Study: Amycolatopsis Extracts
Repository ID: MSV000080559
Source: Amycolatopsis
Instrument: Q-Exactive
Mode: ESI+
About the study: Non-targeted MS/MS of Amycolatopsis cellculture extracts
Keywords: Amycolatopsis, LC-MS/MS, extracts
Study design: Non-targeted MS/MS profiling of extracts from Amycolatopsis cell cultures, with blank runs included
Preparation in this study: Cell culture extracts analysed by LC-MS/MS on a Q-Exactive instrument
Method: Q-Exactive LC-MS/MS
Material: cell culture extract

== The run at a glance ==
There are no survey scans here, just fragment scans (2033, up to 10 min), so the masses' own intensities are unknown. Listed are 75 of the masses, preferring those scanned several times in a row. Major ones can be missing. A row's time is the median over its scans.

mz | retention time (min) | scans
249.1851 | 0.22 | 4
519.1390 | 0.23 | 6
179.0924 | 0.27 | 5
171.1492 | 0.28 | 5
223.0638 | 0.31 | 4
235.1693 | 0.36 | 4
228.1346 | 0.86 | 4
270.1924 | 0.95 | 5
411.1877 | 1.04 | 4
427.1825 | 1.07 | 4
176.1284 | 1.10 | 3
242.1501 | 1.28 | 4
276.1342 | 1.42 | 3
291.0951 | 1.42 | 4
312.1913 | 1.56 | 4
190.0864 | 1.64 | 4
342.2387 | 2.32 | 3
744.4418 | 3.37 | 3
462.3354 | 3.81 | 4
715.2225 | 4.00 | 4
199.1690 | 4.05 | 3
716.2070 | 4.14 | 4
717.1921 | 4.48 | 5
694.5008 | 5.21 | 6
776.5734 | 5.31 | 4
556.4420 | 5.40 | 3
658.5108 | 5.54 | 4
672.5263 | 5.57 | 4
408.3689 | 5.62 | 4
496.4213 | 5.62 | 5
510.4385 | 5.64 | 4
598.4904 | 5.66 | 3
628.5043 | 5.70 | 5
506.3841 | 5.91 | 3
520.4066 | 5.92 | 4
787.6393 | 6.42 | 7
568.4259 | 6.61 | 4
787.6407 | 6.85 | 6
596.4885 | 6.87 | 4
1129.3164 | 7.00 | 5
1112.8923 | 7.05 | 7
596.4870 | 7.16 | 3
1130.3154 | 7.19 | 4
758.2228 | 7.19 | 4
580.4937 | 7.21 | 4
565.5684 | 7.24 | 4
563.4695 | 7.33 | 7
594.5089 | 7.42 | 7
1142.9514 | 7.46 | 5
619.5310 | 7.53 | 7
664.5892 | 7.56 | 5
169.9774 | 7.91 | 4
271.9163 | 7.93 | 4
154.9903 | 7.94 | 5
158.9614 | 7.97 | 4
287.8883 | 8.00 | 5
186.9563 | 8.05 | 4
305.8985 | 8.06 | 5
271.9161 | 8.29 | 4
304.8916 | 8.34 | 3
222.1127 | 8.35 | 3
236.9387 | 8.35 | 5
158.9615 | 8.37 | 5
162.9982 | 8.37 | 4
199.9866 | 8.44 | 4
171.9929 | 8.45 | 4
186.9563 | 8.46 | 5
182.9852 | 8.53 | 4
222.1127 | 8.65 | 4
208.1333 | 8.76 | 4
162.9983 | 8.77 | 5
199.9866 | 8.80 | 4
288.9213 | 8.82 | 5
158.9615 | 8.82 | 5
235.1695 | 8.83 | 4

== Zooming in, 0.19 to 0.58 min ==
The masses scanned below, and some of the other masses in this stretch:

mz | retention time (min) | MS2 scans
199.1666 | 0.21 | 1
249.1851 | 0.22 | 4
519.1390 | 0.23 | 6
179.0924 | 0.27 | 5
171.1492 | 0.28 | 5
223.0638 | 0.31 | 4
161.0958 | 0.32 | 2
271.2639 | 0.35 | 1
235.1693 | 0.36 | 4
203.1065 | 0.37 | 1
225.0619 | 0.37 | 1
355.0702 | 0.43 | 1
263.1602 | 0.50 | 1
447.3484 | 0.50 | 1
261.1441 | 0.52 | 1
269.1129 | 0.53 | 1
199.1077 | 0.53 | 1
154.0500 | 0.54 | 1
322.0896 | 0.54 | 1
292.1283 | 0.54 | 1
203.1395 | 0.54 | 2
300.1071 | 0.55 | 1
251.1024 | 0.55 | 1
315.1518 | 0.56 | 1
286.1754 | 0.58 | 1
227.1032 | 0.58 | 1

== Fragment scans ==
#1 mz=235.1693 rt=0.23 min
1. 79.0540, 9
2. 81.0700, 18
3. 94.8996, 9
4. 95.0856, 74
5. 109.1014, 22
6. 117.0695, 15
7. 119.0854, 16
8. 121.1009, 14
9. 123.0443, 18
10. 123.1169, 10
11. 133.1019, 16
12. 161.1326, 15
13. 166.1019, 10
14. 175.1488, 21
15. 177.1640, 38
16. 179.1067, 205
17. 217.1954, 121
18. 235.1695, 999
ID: Likely formula C15H22O2 ([M+H]+, ion C15H23O2+).
Peak formulas, by exact mass:
- 235.1695 C15H23O2+ precursor
- 179.1067 C11H15O2+ (C4H8 lost)
- 177.1640 C13H21+ (C2H2O2 lost)
- 175.1488 C13H19+ (C2H4O2 lost)
- 161.1326 C12H17+ (C3H6O2 lost)
- 133.1019 C10H13+ (C5H10O2 lost)
- 123.1169 C9H15+ (C6H8O2 lost)
- 123.0443 C7H7O2+ (C8H16 lost)
- 121.1009 C9H13+ (C6H10O2 lost)
- 119.0854 C9H11+ (C6H12O2 lost)
- 117.0695 C9H9+ (C6H14O2 lost)
- 109.1014 C8H13+ (C7H10O2 lost)
- 95.0856 C7H11+ (C8H12O2 lost)
- 81.0700 C6H9+ (C9H14O2 lost)
- 79.0540 C6H7+ (C9H16O2 lost)
Structure candidates for C15H22O2 [M+H]+, most likely first:
- 3,5-Ditert-butyl-4-hydroxybenzaldehyde, CC(C)(C)c1cc(C=O)cc(C(C)(C)C)c1O, p=47%
- 3,5-Di-tert-butylsalicylaldehyde, CC(C)(C)c1cc(C=O)c(O)c(C(C)(C)C)c1, p=7%
- other, p=46%

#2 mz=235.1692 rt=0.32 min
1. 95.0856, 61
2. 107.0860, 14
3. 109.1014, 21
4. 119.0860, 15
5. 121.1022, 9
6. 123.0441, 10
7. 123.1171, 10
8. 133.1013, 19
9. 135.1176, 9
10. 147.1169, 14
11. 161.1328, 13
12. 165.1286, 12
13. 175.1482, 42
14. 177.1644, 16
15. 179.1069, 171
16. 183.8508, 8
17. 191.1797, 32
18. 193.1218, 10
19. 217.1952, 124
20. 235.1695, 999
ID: Likely formula C15H22O2 ([M+H]+, ion C15H23O2+).
Peak formulas, by exact mass:
- 235.1695 C15H23O2+ precursor
- 193.1218 C12H17O2+ (C3H6 lost)
- 191.1797 C14H23+ (CO2 lost)
- 179.1069 C11H15O2+ (C4H8 lost)
- 177.1644 C13H21+ (C2H2O2 lost)
- 175.1482 C13H19+ (C2H4O2 lost)
- 161.1328 C12H17+ (C3H6O2 lost)
- 147.1169 C11H15+ (C4H8O2 lost)
- 135.1176 C10H15+ (C5H8O2 lost)
- 133.1013 C10H13+ (C5H10O2 lost)
- 123.1171 C9H15+ (C6H8O2 lost)
- 123.0441 C7H7O2+ (C8H16 lost)
- 121.1022 C9H13+ (C6H10O2 lost)
- 119.0860 C9H11+ (C6H12O2 lost)
- 109.1014 C8H13+ (C7H10O2 lost)
- 107.0860 C8H11+ (C7H12O2 lost)
- 95.0856 C7H11+ (C8H12O2 lost)

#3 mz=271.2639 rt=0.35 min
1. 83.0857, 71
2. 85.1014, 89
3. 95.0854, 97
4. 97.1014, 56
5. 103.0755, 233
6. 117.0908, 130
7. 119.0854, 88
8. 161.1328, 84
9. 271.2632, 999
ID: Likely formula C17H34O2 ([M+H]+, ion C17H35O2+). Class: Fatty Acyls.
Peak formulas, by exact mass:
- 271.2632 C17H35O2+ precursor
- 117.0908 C6H13O2+ (C11H22 lost)
- 103.0755 C5H11O2+ (C12H24 lost)
- 97.1014 C7H13+ (C10H22O2 lost)
- 95.0854 C7H11+
- 85.1014 C6H13+ (C11H22O2 lost)
- 83.0857 C6H11+ (C11H24O2 lost)

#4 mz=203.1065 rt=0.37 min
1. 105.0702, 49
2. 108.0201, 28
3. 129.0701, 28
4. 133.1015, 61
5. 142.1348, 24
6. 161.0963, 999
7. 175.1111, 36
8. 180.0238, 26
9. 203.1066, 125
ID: Ion formula C13H15O2+; adduct and structure open.
Peak formulas, by exact mass:
- 203.1066 C13H15O2+ precursor
- 161.0963 C11H13O+ (C2H2O lost)
- 133.1015 C10H13+ (C3H2O2 lost)
- 105.0702 C8H9+ (C5H6O2 lost)

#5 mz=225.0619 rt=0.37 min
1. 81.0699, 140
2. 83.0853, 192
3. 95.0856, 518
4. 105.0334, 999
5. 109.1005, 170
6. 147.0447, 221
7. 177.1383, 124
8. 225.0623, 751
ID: Ranked ion formulas (unconfirmed): C8H17O3S2+ 0.55. If right, neutral C8H16O3S2, [M+H]+. Assuming C8H17O3S2+: assigned ions: 109.1005 C8H13+, 105.0334 C7H5O+, 95.0856 C7H11+, 83.0853 C6H11+, 81.0699 C6H9+.

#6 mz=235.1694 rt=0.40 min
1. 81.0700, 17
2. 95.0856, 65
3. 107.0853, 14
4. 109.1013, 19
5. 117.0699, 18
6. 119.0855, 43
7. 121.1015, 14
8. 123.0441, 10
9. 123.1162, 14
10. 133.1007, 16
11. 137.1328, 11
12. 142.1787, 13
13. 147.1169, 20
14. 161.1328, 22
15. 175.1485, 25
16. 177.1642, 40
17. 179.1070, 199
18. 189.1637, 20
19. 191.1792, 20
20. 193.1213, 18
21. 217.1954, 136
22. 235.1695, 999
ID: Likely formula C15H22O2 ([M+H]+, ion C15H23O2+).
Peak formulas, by exact mass:
- 235.1695 C15H23O2+ precursor
- 191.1792 C14H23+ (CO2 lost)
- 189.1637 C14H21+ (CH2O2 lost)
- 179.1070 C11H15O2+ (C4H8 lost)
- 177.1642 C13H21+ (C2H2O2 lost)
- 175.1485 C13H19+ (C2H4O2 lost)
- 161.1328 C12H17+ (C3H6O2 lost)
- 147.1169 C11H15+ (C4H8O2 lost)
- 137.1328 C10H17+ (C5H6O2 lost)
- 133.1007 C10H13+ (C5H10O2 lost)
- 123.1162 C9H15+ (C6H8O2 lost)
- 123.0441 C7H7O2+ (C8H16 lost)
- 121.1015 C9H13+ (C6H10O2 lost)
- 119.0855 C9H11+ (C6H12O2 lost)
- 117.0699 C9H9+ (C6H14O2 lost)
- 109.1013 C8H13+ (C7H10O2 lost)
- 107.0853 C8H11+ (C7H12O2 lost)
- 95.0856 C7H11+ (C8H12O2 lost)
- 81.0700 C6H9+ (C9H14O2 lost)
Structure candidates for C15H22O2 [M+H]+, most likely first:
- 3,5-Ditert-butyl-4-hydroxybenzaldehyde, CC(C)(C)c1cc(C=O)cc(C(C)(C)C)c1O, p=47%
- 3,5-Di-tert-butylsalicylaldehyde, CC(C)(C)c1cc(C=O)c(O)c(C(C)(C)C)c1, p=7%
- other, p=46%

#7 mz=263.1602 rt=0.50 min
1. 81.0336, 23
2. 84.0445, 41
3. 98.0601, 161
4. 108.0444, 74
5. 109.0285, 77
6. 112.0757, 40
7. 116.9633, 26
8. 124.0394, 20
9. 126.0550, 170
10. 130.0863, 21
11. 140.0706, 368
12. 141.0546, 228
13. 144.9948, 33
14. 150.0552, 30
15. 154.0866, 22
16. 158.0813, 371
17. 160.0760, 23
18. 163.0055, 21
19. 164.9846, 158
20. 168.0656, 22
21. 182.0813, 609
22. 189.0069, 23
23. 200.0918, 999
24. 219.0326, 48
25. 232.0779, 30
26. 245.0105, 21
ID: Best ion formula, uncertain: C11H23N2O5+.
Peak formulas, by exact mass:
- 200.0918 C9H14NO4+
- 182.0813 C9H12NO3+
- 158.0813 C7H12NO3+ (C4H11NO2 lost)
- 141.0546 C7H9O3+
- 140.0706 C7H10NO2+
- 126.0550 C6H8NO2+
- 112.0757 C6H10NO+ (C5H13NO4 lost)
- 109.0285 C6H5O2+
- 108.0444 C6H6NO+
- 98.0601 C5H8NO+ (C6H15NO4 lost)
- 84.0445 C4H6NO+ (C7H17NO4 lost)

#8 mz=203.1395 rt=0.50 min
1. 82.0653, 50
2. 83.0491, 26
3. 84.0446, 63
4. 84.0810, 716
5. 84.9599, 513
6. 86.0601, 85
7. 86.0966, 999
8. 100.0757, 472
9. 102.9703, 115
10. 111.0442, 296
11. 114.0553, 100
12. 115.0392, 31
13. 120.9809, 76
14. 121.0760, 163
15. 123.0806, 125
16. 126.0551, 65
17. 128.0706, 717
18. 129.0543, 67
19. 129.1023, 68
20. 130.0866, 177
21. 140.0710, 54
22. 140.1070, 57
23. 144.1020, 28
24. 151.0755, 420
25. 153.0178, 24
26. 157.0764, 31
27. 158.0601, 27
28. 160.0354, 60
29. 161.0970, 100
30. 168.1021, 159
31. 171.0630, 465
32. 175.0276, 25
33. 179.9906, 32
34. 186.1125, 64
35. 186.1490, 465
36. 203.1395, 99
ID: Ion formula C9H19N2O3+; adduct and structure open.
Peak formulas, by exact mass:
- 203.1395 C9H19N2O3+ precursor
- 186.1125 C9H16NO3+ (NH3 lost)
- 168.1021 C9H14NO2+ (H2O + NH3 lost)
- 140.1070 C8H14NO+ (CH5NO2 lost)
- 140.0710 C7H10NO2+
- 130.0866 C6H12NO2+ (C3H7NO lost)
- 129.1023 C6H13N2O+ (C3H6O2 lost)
- 129.0543 C6H9O3+ (C3H10N2 lost)
- 128.0706 C6H10NO2+ (C3H9NO lost)
- 126.0551 C6H8NO2+
- 123.0806 C8H11O+
- 121.0760 C7H9N2+
- 114.0553 C5H8NO2+ (C4H11NO lost)
- 111.0442 C6H7O2+
- 100.0757 C5H10NO+ (C4H9NO2 lost)
- 86.0966 C5H12N+ (C4H7NO3 lost)
- 86.0601 C4H8NO+ (C5H11NO2 lost)
- 84.0810 C5H10N+ (C4H9NO3 lost)
- 84.0446 C4H6NO+ (C5H13NO2 lost)
- 82.0653 C5H8N+ (C4H11NO3 lost)

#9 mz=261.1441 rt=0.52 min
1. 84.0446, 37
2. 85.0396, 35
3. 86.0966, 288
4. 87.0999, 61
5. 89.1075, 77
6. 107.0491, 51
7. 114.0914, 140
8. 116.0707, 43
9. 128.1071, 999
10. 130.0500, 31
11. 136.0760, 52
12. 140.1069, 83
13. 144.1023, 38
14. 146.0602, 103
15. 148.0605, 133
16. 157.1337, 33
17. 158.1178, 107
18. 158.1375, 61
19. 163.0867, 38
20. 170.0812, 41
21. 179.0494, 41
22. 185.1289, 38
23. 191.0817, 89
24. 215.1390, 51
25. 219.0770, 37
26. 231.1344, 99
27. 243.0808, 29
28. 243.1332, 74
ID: Likely formula C11H20N2O5 ([M+H]+, ion C11H21N2O5+). Class: Carboxylic acids and derivatives.
Peak formulas, by exact mass:
- 243.1332 C11H19N2O4+ (H2O lost)
- 231.1344 C10H19N2O4+ (CH2O lost)
- 215.1390 C10H19N2O3+ (CH2O2 lost)
- 191.0817 C10H11N2O2+
- 170.0812 C8H12NO3+ (C3H9NO2 lost)
- 158.1178 C8H16NO2+ (C3H5NO3 lost)
- 148.0605 C5H10NO4+ (C6H11NO lost)
- 146.0602 C9H8NO+
- 140.1069 C8H14NO+ (C3H7NO4 lost)
- 136.0760 C8H10NO+
- 128.1071 C7H14NO+ (C4H7NO4 lost)
- 116.0707 C5H10NO2+ (C6H11NO3 lost)
- 114.0914 C6H12NO+ (C5H9NO4 lost)
- 107.0491 C7H7O+
- 89.1075 C4H13N2+ (C7H8O5 lost)
- 86.0966 C5H12N+ (C6H9NO5 lost)

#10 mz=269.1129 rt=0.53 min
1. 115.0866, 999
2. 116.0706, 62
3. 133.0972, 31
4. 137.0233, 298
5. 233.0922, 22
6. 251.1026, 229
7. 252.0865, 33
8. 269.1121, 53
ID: Likely formula C12H16N2O5 ([M+H]+, ion C12H17N2O5+).
Peak formulas, by exact mass:
- 269.1121 C12H17N2O5+ precursor
- 251.1026 C12H15N2O4+ (H2O lost)
- 137.0233 C7H5O3+ (C5H12N2O2 lost)
- 116.0706 C5H10NO2+ (C7H7NO3 lost)
- 115.0866 C5H11N2O+ (C7H6O4 lost)
Structure candidates for C12H16N2O5 [M+H]+, most likely first:
- NCCCC(NC(=O)c1cc(O)ccc1O)C(=O)O (in silico), p=16%
- 5-amino-2-[(2,3-dihydroxybenzoyl)amino]pentanoic acid, NCCCC(NC(=O)c1cccc(O)c1O)C(=O)O (in silico), p=6%
- other, p=78%

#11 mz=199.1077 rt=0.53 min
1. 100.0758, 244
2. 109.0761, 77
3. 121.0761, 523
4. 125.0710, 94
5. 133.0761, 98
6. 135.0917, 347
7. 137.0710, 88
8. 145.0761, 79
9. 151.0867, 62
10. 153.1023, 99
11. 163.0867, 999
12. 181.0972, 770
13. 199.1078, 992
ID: Likely formula C9H14N2O3 ([M+H]+, ion C9H15N2O3+). Class: Diazines.
Peak formulas, by exact mass:
- 199.1078 C9H15N2O3+ precursor
- 181.0972 C9H13N2O2+ (H2O lost)
- 163.0867 C9H11N2O+ (2 H2O lost)
- 153.1023 C8H13N2O+ (CH2O2 lost)
- 151.0867 C8H11N2O+ (CH4O2 lost)
- 145.0761 C9H9N2+ (3 H2O lost)
- 137.0710 C7H9N2O+ (C2H6O2 lost)
- 135.0917 C8H11N2+ (CH2O2 + H2O lost)
- 133.0761 C8H9N2+
- 125.0710 C6H9N2O+ (C3H6O2 lost)
- 121.0761 C7H9N2+ (C2H6O3 lost)
- 109.0761 C6H9N2+ (C3H6O3 lost)
- 100.0758 C5H10NO+ (C4H5NO2 lost)
Structure candidates for C9H14N2O3 [M+H]+, most likely first:
- 2-Methyl-3-(2',3',4'-trihydroxybutyl)pyrazine, Cc1nccnc1CC(O)C(O)CO, p=26%
- 4-(6-methylpyrazin-2-yl)butane-1,2,3-triol, Cc1cncc(CC(O)C(O)CO)n1, p=22%
- other, p=52%

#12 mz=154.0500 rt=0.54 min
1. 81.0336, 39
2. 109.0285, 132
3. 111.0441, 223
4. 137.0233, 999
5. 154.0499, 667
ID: Ion formula C7H8NO3+; adduct and structure open. Class: Benzene and substituted derivatives.
Peak formulas, by exact mass:
- 154.0499 C7H8NO3+ precursor
- 137.0233 C7H5O3+ (NH3 lost)
- 111.0441 C6H7O2+ (HNCO lost)
- 109.0285 C6H5O2+ (CH3NO lost)

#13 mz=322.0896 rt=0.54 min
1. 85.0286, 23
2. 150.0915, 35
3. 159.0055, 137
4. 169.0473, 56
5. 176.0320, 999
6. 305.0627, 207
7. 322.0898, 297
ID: Likely formula C13H17NO7 ([M+Na]+, ion C13H17NNaO7+). Class: Organooxygen compounds. Another ion of the same compound would help confirm this.
Peak formulas, by exact mass:
- 322.0898 C13H17NNaO7+ precursor
- 305.0627 C13H14NaO7+ (NH3 lost)
- 176.0320 C7H7NNaO3+ (C6H10O4 lost)
- 169.0473 C6H10NaO4+ (C7H7NO3 lost)
- 159.0055 C7H4NaO3+ (C6H13NO4 lost)

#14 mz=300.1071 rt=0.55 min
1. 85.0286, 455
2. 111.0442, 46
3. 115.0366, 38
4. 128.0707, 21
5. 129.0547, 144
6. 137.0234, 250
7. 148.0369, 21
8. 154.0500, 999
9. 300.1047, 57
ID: Elutes with scan 13, and the two masses fit one molecule, C13H17NO7, as [M+Na]+ there and [M+H]+ here. So this ion is probably C13H18NO7+.
Peak formulas, by exact mass:
- 300.1047 C13H18NO7+ precursor
- 154.0500 C7H8NO3+ (C6H10O4 lost)
- 137.0234 C7H5O3+ (C6H13NO4 lost)
- 129.0547 C6H9O3+ (C7H9NO4 lost)
- 111.0442 C6H7O2+ (C7H11NO5 lost)
- 85.0286 C4H5O2+

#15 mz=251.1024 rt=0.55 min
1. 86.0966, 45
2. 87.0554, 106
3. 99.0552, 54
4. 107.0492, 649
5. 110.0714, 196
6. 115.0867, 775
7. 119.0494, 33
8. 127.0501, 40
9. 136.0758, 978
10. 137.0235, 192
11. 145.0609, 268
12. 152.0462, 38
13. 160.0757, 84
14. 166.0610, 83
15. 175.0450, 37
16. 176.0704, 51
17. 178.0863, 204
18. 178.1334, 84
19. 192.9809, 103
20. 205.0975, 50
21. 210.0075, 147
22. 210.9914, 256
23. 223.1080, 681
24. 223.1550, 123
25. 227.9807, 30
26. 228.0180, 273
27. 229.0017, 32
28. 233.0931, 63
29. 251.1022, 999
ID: Likely formula C12H14N2O4 ([M+H]+, ion C12H15N2O4+). Class: Carboxylic acids and derivatives.
Peak formulas, by exact mass:
- 251.1022 C12H15N2O4+ precursor
- 233.0931 C12H13N2O3+ (H2O lost)
- 223.1080 C11H15N2O3+ (CO lost)
- 205.0975 C11H13N2O2+ (CH2O2 lost)
- 178.0863 C10H12NO2+ (C2H3NO2 lost)
- 176.0704 C10H10NO2+ (C2H5NO2 lost)
- 160.0757 C10H10NO+ (C2H5NO3 lost)
- 145.0609 C5H9N2O3+ (C7H6O lost)
- 137.0235 C7H5O3+ (C5H10N2O lost)
- 136.0758 C8H10NO+ (C4H5NO3 lost)
- 127.0501 C5H7N2O2+ (C7H8O2 lost)
- 115.0867 C5H11N2O+ (C7H4O3 lost)
- 107.0492 C7H7O+ (C5H8N2O3 lost)
- 99.0552 C4H7N2O+ (C8H8O3 lost)
- 87.0554 C3H7N2O+ (C9H8O3 lost)
Structure candidates, most likely first:
- Cyclo-(D-seryl-tyrosyl), O=C1NC(Cc2ccc(O)cc2)C(=O)NC1CO as [M+H]+, p=46%
- Ser-Tyr, NC(CO)C(=O)NC(Cc1ccc(O)cc1)C(=O)O as [M+H-H2O]+, p=5%
- other, p=49%

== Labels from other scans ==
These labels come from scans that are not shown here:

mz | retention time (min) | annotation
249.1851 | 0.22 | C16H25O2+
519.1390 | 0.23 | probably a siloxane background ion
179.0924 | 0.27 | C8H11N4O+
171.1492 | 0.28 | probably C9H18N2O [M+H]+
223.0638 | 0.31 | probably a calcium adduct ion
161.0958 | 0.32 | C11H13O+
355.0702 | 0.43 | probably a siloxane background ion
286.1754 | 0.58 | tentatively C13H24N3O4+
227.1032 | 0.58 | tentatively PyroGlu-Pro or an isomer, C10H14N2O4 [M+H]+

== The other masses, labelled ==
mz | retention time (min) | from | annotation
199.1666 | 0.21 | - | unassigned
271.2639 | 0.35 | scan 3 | probably C17H34O2 [M+H]+
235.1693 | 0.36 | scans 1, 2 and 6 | probably C15H22O2 [M+H]+
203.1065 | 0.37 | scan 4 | C13H15O2+
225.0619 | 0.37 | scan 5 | unassigned
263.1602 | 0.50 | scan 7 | tentatively C11H23N2O5+
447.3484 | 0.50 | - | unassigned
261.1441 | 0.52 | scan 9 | probably C11H20N2O5 [M+H]+
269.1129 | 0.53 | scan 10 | probably C12H16N2O5 [M+H]+
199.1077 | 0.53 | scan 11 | probably C9H14N2O3 [M+H]+
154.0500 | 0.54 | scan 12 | C7H8NO3+
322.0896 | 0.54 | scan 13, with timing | probably [M+Na]+ of the molecule that gives 300.1071 (C13H17NO7)
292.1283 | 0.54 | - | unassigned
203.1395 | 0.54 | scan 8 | C9H19N2O3+
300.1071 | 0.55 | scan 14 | probably C13H17NO7 [M+H]+
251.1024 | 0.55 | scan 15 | probably C12H14N2O4 [M+H]+
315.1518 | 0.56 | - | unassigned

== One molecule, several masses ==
- At 0.55 min, 2 masses probably come from one molecule, C13H17NO7: 300.1071 [M+H]+ and 322.0896 [M+Na]+.